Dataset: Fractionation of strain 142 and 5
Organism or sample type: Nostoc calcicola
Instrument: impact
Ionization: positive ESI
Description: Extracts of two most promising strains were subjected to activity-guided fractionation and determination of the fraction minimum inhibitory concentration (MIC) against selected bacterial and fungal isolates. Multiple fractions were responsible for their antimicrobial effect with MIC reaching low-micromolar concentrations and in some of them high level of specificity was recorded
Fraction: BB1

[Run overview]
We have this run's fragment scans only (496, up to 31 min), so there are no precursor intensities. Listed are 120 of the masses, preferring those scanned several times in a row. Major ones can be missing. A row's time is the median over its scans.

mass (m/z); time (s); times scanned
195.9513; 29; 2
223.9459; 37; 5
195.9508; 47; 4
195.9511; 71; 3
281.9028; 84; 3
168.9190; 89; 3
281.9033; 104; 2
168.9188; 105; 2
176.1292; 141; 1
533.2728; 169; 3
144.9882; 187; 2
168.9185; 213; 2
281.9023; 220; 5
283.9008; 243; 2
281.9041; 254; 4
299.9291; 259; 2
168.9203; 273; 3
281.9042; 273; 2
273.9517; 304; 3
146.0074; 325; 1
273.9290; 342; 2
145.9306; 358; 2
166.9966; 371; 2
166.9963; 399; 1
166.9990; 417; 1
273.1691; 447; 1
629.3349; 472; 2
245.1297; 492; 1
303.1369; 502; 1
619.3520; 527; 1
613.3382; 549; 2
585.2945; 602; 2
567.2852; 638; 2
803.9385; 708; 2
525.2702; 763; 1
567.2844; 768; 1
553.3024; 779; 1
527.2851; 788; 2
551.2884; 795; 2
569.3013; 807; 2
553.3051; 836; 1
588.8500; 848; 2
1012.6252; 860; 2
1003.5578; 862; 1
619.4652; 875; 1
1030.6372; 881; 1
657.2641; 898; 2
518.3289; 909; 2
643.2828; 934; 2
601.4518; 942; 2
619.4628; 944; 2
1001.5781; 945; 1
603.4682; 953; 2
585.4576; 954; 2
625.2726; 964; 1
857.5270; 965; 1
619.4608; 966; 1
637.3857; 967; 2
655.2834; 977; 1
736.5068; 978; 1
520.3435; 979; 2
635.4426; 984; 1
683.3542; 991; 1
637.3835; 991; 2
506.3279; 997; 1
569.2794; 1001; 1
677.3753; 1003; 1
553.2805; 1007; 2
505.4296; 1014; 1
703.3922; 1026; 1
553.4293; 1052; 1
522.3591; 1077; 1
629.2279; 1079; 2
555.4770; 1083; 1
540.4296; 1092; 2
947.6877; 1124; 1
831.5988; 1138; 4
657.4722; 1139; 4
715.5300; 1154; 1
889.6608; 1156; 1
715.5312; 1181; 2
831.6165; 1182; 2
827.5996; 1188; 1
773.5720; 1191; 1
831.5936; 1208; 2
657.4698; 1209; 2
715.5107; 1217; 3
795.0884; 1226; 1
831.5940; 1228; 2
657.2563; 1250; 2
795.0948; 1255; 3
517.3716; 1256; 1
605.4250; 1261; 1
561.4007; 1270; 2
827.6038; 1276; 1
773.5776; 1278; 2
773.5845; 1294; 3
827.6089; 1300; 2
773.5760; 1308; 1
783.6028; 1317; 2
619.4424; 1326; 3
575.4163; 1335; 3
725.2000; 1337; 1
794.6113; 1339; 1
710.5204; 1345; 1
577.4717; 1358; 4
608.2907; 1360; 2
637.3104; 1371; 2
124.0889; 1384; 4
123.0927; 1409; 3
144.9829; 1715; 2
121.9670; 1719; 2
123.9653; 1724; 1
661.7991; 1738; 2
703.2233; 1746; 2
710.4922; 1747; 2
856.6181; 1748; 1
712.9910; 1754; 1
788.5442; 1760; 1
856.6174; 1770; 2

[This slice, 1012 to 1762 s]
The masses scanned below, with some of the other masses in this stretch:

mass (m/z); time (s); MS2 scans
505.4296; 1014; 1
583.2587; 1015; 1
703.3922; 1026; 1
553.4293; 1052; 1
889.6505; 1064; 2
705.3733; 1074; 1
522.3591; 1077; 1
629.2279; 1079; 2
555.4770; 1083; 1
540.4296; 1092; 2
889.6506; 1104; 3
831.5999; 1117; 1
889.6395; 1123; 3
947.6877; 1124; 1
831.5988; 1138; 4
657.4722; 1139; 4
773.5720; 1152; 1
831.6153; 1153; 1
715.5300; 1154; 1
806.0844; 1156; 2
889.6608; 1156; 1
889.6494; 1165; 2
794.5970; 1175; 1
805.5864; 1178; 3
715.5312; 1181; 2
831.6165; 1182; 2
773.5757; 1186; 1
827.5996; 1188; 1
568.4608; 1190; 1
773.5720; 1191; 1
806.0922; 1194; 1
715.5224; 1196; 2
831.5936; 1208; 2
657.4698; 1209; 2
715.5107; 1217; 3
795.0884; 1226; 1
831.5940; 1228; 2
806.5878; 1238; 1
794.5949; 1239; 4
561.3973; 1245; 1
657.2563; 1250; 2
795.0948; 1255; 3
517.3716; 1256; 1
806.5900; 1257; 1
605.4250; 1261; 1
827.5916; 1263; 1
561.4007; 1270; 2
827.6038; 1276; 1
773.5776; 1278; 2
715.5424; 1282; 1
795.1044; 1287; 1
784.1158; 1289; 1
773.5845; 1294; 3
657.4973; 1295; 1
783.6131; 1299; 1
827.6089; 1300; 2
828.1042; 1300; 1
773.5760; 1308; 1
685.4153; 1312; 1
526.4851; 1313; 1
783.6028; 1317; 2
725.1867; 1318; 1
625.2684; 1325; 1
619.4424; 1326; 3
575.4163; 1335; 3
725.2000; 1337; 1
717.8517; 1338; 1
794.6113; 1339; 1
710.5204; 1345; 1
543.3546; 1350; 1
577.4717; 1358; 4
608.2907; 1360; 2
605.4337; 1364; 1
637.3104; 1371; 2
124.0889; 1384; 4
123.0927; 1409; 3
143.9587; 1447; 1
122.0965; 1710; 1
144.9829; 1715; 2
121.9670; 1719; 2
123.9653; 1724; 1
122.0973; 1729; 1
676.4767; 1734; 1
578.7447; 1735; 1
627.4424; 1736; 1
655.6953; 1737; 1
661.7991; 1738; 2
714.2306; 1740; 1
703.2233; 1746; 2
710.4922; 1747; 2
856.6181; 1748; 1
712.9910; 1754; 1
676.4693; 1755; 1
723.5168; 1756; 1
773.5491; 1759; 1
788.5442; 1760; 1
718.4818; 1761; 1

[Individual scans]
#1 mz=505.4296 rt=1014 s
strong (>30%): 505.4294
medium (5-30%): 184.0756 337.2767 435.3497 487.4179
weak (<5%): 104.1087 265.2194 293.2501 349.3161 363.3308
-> Neutral losses: H2O to 487.4179. Fragments with one fitting formula: 104.1087 C5H14NO+. Often a marker: 104.1087 (choline); isomers are possible.

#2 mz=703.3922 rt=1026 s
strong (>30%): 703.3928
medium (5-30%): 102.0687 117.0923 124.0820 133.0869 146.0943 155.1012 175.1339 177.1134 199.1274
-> No annotation.

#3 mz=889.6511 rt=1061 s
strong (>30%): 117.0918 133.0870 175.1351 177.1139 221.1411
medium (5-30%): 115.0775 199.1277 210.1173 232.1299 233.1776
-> Ion C45H93O16+, likely [M+H]+ of C45H92O16; structure open. Estimated probability 0.92. Likely class: Organooxygen compounds.
Chance of each structure for C45H92O16 [M+H]+: CC(O)COC(C)COC(C)COC(C)COC(C)COC(C)COC(C)COC(C)COC(C)COC(C)COC(C)COC(C)COC(C)COC(C)COC(C)CO: 0.36; not listed: 0.64
Peak formulas, by exact mass: 115.0775: C6H11O2+; 117.0918: C6H13O2+

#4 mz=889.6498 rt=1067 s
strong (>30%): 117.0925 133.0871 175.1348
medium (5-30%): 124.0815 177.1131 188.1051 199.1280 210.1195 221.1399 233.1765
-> Ion C45H93O16+, likely [M+H]+ of C45H92O16; structure open. Estimated probability 0.91. Likely class: Organooxygen compounds.
Chance of each structure for C45H92O16 [M+H]+: CC(O)COC(C)COC(C)COC(C)COC(C)COC(C)COC(C)COC(C)COC(C)COC(C)COC(C)COC(C)COC(C)COC(C)COC(C)CO: 0.36; not listed: 0.64
Peak formulas, by exact mass: 117.0925: C6H13O2+

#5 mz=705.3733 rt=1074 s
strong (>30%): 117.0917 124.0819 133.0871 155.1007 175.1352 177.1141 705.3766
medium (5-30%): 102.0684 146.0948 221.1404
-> No annotation.

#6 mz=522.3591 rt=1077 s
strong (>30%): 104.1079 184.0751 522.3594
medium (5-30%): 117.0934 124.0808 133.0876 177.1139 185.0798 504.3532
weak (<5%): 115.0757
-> Fragments are those of a lysophosphatidylcholine. Mass fits LPC 18:1, C26H52NO7P, as [M+H]+.
Peak formulas, by exact mass: 104.1079: C5H14NO+; 115.0757: C6H11O2+; 117.0934: C6H13O2+; 184.0751: C5H15NO4P+; 504.3532: C26H51NO6P+ (H2O lost); 522.3594: precursor

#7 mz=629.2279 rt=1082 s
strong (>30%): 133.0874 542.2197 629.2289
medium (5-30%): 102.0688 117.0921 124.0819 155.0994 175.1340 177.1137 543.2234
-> Unassigned.

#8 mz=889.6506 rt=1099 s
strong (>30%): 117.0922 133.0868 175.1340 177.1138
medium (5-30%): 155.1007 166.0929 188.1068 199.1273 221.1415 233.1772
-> Ion C45H93O16+, likely [M+H]+ of C45H92O16; structure open. Estimated probability 0.92. Likely class: Organooxygen compounds.
Chance of each structure for C45H92O16 [M+H]+: CC(O)COC(C)COC(C)COC(C)COC(C)COC(C)COC(C)COC(C)COC(C)COC(C)COC(C)COC(C)COC(C)COC(C)COC(C)CO: 0.36; not listed: 0.64
Peak formulas, by exact mass: 117.0922: C6H13O2+

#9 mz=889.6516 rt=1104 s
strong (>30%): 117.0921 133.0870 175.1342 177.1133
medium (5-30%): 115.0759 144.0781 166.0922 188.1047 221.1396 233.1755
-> Ion C45H93O16+, likely [M+H]+ of C45H92O16; structure open. Estimated probability 0.92. Likely class: Organooxygen compounds.
Chance of each structure for C45H92O16 [M+H]+: CC(O)COC(C)COC(C)COC(C)COC(C)COC(C)COC(C)COC(C)COC(C)COC(C)COC(C)COC(C)COC(C)COC(C)COC(C)CO: 0.36; not listed: 0.64
Peak formulas, by exact mass: 115.0759: C6H11O2+; 117.0921: C6H13O2+

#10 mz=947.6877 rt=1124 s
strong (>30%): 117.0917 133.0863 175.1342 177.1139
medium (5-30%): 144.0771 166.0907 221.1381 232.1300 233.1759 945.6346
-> Not annotated.

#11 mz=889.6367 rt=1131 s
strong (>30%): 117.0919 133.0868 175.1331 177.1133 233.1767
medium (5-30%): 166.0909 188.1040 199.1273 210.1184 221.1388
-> Not annotated.

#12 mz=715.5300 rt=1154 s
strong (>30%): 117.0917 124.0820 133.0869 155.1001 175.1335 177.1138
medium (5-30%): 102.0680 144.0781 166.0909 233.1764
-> Ion formula probably C36H75O13+. Estimated probability 0.58.
Peak formulas, by exact mass: 117.0917: C6H13O2+

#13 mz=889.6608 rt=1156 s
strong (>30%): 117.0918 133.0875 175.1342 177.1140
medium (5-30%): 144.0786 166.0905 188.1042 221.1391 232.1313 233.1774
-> Ion C45H93O16+, likely [M+H]+ of C45H92O16; structure open. Estimated probability 0.92. Likely class: Organooxygen compounds.
Chance of each structure for C45H92O16 [M+H]+: CC(O)COC(C)COC(C)COC(C)COC(C)COC(C)COC(C)COC(C)COC(C)COC(C)COC(C)COC(C)COC(C)COC(C)COC(C)CO: 0.36; not listed: 0.64
Peak formulas, by exact mass: 117.0918: C6H13O2+

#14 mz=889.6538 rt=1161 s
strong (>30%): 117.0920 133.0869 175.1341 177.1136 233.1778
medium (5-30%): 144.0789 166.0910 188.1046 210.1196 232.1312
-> Ion C45H93O16+, likely [M+H]+ of C45H92O16; structure open. Estimated probability 0.92. Likely class: Organooxygen compounds.
Chance of each structure for C45H92O16 [M+H]+: CC(O)COC(C)COC(C)COC(C)COC(C)COC(C)COC(C)COC(C)COC(C)COC(C)COC(C)COC(C)COC(C)COC(C)COC(C)CO: 0.36; not listed: 0.64
Peak formulas, by exact mass: 117.0920: C6H13O2+

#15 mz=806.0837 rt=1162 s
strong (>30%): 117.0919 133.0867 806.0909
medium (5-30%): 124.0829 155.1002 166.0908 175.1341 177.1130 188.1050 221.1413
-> Not annotated.

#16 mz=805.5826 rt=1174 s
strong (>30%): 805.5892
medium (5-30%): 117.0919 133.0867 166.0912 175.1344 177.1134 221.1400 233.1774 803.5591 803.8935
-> Unknown.

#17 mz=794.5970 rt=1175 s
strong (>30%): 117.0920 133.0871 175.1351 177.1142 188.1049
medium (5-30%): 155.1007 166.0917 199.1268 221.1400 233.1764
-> Unknown.

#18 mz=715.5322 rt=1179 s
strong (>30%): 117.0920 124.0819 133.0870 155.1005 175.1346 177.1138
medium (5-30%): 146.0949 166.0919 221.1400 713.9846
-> Ion C36H75O13+, likely [M+H]+ of C36H74O13; structure open. Estimated probability 0.94.
Peak formulas, by exact mass: 117.0920: C6H13O2+

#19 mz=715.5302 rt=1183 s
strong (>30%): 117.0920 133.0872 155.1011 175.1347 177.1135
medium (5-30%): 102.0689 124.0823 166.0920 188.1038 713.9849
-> Ion C36H75O13+, likely [M+H]+ of C36H74O13; structure open. Estimated probability 0.94.
Peak formulas, by exact mass: 117.0920: C6H13O2+

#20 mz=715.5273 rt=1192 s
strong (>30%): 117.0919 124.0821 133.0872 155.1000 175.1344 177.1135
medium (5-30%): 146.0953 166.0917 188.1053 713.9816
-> Ion formula probably C36H75O13+. Estimated probability 0.58.
Peak formulas, by exact mass: 117.0919: C6H13O2+

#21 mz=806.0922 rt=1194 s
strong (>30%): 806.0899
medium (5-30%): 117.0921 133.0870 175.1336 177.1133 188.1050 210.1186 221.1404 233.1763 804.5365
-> Unassigned.

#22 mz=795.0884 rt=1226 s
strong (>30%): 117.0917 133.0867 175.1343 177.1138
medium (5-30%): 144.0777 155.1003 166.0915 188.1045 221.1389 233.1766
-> Unknown.

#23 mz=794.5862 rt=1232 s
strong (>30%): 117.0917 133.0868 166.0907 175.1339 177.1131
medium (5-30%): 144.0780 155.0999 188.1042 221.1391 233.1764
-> No confident match or formula.

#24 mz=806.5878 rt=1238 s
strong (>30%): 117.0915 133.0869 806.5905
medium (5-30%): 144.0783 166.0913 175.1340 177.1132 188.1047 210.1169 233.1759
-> No annotation.

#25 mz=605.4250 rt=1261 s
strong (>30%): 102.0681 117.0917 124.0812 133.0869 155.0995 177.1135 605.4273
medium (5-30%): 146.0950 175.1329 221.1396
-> Tentatively Polidocanol, CCCCCCCCCCCCOCCOCCOCCOCCOCCOCCOCCOCCOCCO or a related isomer (C30H62O10, [M+Na]+). A better scan would help confirm this. Estimated probability 0.54.
Peak formulas, by exact mass: 117.0917: C6H13O2+; 605.4273: precursor

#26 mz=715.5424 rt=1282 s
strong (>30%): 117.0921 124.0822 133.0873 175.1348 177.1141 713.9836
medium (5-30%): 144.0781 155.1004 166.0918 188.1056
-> Unassigned.

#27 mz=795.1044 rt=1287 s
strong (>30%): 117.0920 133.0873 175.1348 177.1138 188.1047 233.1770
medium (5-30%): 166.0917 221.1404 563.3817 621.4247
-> No confident match or formula.

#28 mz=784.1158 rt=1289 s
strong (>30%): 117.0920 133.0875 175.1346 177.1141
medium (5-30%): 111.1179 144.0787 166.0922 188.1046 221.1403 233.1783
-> Fragments with one fitting formula: 111.1179 C8H15+.

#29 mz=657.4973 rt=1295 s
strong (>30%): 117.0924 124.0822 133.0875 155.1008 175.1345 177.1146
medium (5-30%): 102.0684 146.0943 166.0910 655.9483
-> Ion formula probably C37H69O9+. Estimated probability 0.53.
Chance of each structure for C37H68O9 [M+H]+: CCCCCCCCCCCCCCCOCCOCCOCCOCCOCCOCCOCCOCCOc1ccccc1: 0.14; not listed: 0.86
Peak formulas, by exact mass: 117.0924: C6H13O2+

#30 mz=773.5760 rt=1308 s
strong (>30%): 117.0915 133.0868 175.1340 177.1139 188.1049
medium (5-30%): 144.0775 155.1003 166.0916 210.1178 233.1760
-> No confident match or formula.

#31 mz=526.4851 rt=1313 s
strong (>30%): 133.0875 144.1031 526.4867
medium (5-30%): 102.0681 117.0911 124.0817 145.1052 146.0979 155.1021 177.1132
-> Ion formula probably C32H64NO4+. Estimated probability 0.65.
Peak formulas, by exact mass: 117.0911: C6H13O2+; 144.1031: C7H14NO2+; 146.0979: C10H12N+; 526.4867: precursor

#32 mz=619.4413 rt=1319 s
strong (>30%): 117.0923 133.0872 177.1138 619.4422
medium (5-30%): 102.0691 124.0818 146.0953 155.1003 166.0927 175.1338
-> Ion C31H64NaO10+, likely [M+Na]+ of C31H64O10; structure open. Estimated probability 0.93.
Peak formulas, by exact mass: 117.0923: C6H13O2+; 619.4422: precursor

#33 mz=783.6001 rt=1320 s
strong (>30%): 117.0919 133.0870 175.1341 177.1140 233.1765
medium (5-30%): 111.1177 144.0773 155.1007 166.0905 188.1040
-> Fragments with one fitting formula: 111.1177 C8H15+.

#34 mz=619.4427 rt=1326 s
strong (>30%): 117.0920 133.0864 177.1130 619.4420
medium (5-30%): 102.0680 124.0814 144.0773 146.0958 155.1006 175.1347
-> Ion C31H64NaO10+, likely [M+Na]+ of C31H64O10; structure open. Estimated probability 0.93.
Peak formulas, by exact mass: 117.0920: C6H13O2+; 619.4420: precursor

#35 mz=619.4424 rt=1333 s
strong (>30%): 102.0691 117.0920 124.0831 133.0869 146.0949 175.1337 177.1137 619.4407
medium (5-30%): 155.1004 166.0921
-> Ion C31H64NaO10+, likely [M+Na]+ of C31H64O10; structure open. Estimated probability 0.93.
Peak formulas, by exact mass: 117.0920: C6H13O2+; 619.4407: precursor

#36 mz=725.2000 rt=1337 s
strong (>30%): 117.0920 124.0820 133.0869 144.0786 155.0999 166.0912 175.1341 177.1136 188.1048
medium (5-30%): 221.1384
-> Unknown.

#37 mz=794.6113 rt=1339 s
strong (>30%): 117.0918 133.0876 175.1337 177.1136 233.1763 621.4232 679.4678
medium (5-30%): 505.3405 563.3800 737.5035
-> Not annotated.

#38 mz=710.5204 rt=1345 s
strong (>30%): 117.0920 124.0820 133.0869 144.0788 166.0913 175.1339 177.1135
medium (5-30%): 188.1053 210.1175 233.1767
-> Unknown.

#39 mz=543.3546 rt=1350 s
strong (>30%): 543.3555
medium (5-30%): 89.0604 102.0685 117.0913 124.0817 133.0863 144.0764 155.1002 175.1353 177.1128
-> Fragments with one fitting formula: 89.0604 C4H9O2+. Often a marker: 89.0604 (polyethylene glycol unit); isomers are possible.

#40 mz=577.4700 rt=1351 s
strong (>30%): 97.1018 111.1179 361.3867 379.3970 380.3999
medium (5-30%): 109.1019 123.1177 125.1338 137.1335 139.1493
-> [M+H]+ of C32H64O8; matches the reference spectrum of O(CCC(O)CCCCCCCCCCCCCCCCCCCCCC(C)O)C1OC(CO)C(O)C(O)C1O. Chain isomers are possible. Class: Fatty Acyls.
Peak formulas, by exact mass: 97.1018: C7H13+; 109.1019: C8H13+; 111.1179: C8H15+; 123.1177: C9H15+; 125.1338: C9H17+; 137.1335: C10H17+; 139.1493: C10H19+; 379.3970: C26H51O+

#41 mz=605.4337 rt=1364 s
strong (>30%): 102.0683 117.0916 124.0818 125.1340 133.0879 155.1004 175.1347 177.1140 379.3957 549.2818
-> Fragments with one fitting formula: 125.1340 C9H17+.

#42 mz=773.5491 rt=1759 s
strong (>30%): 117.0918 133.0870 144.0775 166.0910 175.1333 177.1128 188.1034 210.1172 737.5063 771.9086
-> No annotation.

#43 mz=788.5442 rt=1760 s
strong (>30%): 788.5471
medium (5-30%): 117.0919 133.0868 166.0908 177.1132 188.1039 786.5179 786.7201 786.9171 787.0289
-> No annotation.

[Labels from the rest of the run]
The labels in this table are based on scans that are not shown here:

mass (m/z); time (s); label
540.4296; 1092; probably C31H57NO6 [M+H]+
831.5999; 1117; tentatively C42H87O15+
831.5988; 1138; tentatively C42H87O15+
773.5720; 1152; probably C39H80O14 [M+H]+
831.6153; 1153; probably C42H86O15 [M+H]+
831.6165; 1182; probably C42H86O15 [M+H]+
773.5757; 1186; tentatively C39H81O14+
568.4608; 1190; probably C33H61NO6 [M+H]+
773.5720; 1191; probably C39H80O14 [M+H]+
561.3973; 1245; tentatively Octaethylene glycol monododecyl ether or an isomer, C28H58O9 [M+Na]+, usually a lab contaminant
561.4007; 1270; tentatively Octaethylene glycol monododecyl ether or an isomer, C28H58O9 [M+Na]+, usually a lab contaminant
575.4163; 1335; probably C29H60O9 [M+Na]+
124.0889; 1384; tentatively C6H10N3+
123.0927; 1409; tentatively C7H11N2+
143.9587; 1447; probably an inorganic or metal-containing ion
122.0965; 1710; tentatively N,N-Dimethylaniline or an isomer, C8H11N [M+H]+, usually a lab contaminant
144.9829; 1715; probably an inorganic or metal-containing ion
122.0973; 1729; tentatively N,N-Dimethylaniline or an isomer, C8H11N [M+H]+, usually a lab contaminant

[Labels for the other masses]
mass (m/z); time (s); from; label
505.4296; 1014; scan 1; unassigned
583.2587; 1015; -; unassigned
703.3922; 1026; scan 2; unassigned
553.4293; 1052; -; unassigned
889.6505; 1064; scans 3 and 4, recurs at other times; probably C45H92O16 [M+H]+ (perhaps background, or a peak's tail)
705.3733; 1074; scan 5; unassigned
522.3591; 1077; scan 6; LPC 18:1, C26H52NO7P [M+H]+
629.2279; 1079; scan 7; unassigned
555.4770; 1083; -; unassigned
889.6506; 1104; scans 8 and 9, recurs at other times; probably C45H92O16 [M+H]+ (perhaps background, or a peak's tail)
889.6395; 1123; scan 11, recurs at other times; unassigned (perhaps background, or a peak's tail)
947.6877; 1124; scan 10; unassigned
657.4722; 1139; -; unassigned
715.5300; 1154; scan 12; tentatively C36H75O13+
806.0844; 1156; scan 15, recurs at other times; unassigned (perhaps background, or a peak's tail)
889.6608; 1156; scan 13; probably C45H92O16 [M+H]+
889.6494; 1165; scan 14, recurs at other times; probably C45H92O16 [M+H]+ (perhaps background, or a peak's tail)
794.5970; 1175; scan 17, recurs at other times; unassigned (perhaps background, or a peak's tail)
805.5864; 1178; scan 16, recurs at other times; unassigned (perhaps background, or a peak's tail)
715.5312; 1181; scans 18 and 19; probably C36H74O13 [M+H]+
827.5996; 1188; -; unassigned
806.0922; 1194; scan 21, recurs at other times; unassigned (perhaps background, or a peak's tail)
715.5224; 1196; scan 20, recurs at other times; tentatively C36H75O13+ (perhaps background, or a peak's tail)
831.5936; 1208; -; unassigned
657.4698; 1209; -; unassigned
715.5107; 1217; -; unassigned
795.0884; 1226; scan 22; unassigned
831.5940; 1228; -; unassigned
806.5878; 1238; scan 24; unassigned
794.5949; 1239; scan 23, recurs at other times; unassigned (perhaps background, or a peak's tail)
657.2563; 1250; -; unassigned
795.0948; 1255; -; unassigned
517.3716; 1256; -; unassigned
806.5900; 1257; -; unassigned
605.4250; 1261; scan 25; tentatively Polidocanol or an isomer, C30H62O10 [M+Na]+, usually a lab contaminant
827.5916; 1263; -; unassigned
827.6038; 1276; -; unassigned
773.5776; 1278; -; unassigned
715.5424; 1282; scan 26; unassigned
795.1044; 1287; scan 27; unassigned
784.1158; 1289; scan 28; unassigned
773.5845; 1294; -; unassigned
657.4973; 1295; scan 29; tentatively C37H69O9+
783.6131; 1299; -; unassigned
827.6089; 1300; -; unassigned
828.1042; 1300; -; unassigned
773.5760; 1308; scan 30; unassigned
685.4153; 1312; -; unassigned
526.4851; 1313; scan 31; tentatively C32H64NO4+
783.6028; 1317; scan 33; unassigned
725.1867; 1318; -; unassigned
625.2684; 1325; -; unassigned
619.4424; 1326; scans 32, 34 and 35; probably C31H64O10 [M+Na]+
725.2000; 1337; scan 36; unassigned
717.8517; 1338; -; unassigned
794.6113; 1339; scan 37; unassigned
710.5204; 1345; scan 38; unassigned
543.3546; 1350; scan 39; unassigned
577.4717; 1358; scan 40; putatively CC(O)CCCCCCCCCCCCCCCCCCCCCC(O)CCOC1OC(CO)C(O)C(O)C1O or an isomer, C32H64O8 [M+H]+
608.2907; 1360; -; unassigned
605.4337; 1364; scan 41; unassigned
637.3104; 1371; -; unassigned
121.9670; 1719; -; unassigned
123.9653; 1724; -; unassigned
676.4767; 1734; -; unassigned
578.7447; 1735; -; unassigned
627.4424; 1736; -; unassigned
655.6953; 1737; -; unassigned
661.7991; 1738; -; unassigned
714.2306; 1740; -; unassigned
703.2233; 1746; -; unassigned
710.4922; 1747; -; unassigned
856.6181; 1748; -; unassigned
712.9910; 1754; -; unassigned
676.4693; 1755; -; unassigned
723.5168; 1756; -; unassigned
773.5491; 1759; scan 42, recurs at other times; unassigned (perhaps background, or a peak's tail)
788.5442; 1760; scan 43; unassigned
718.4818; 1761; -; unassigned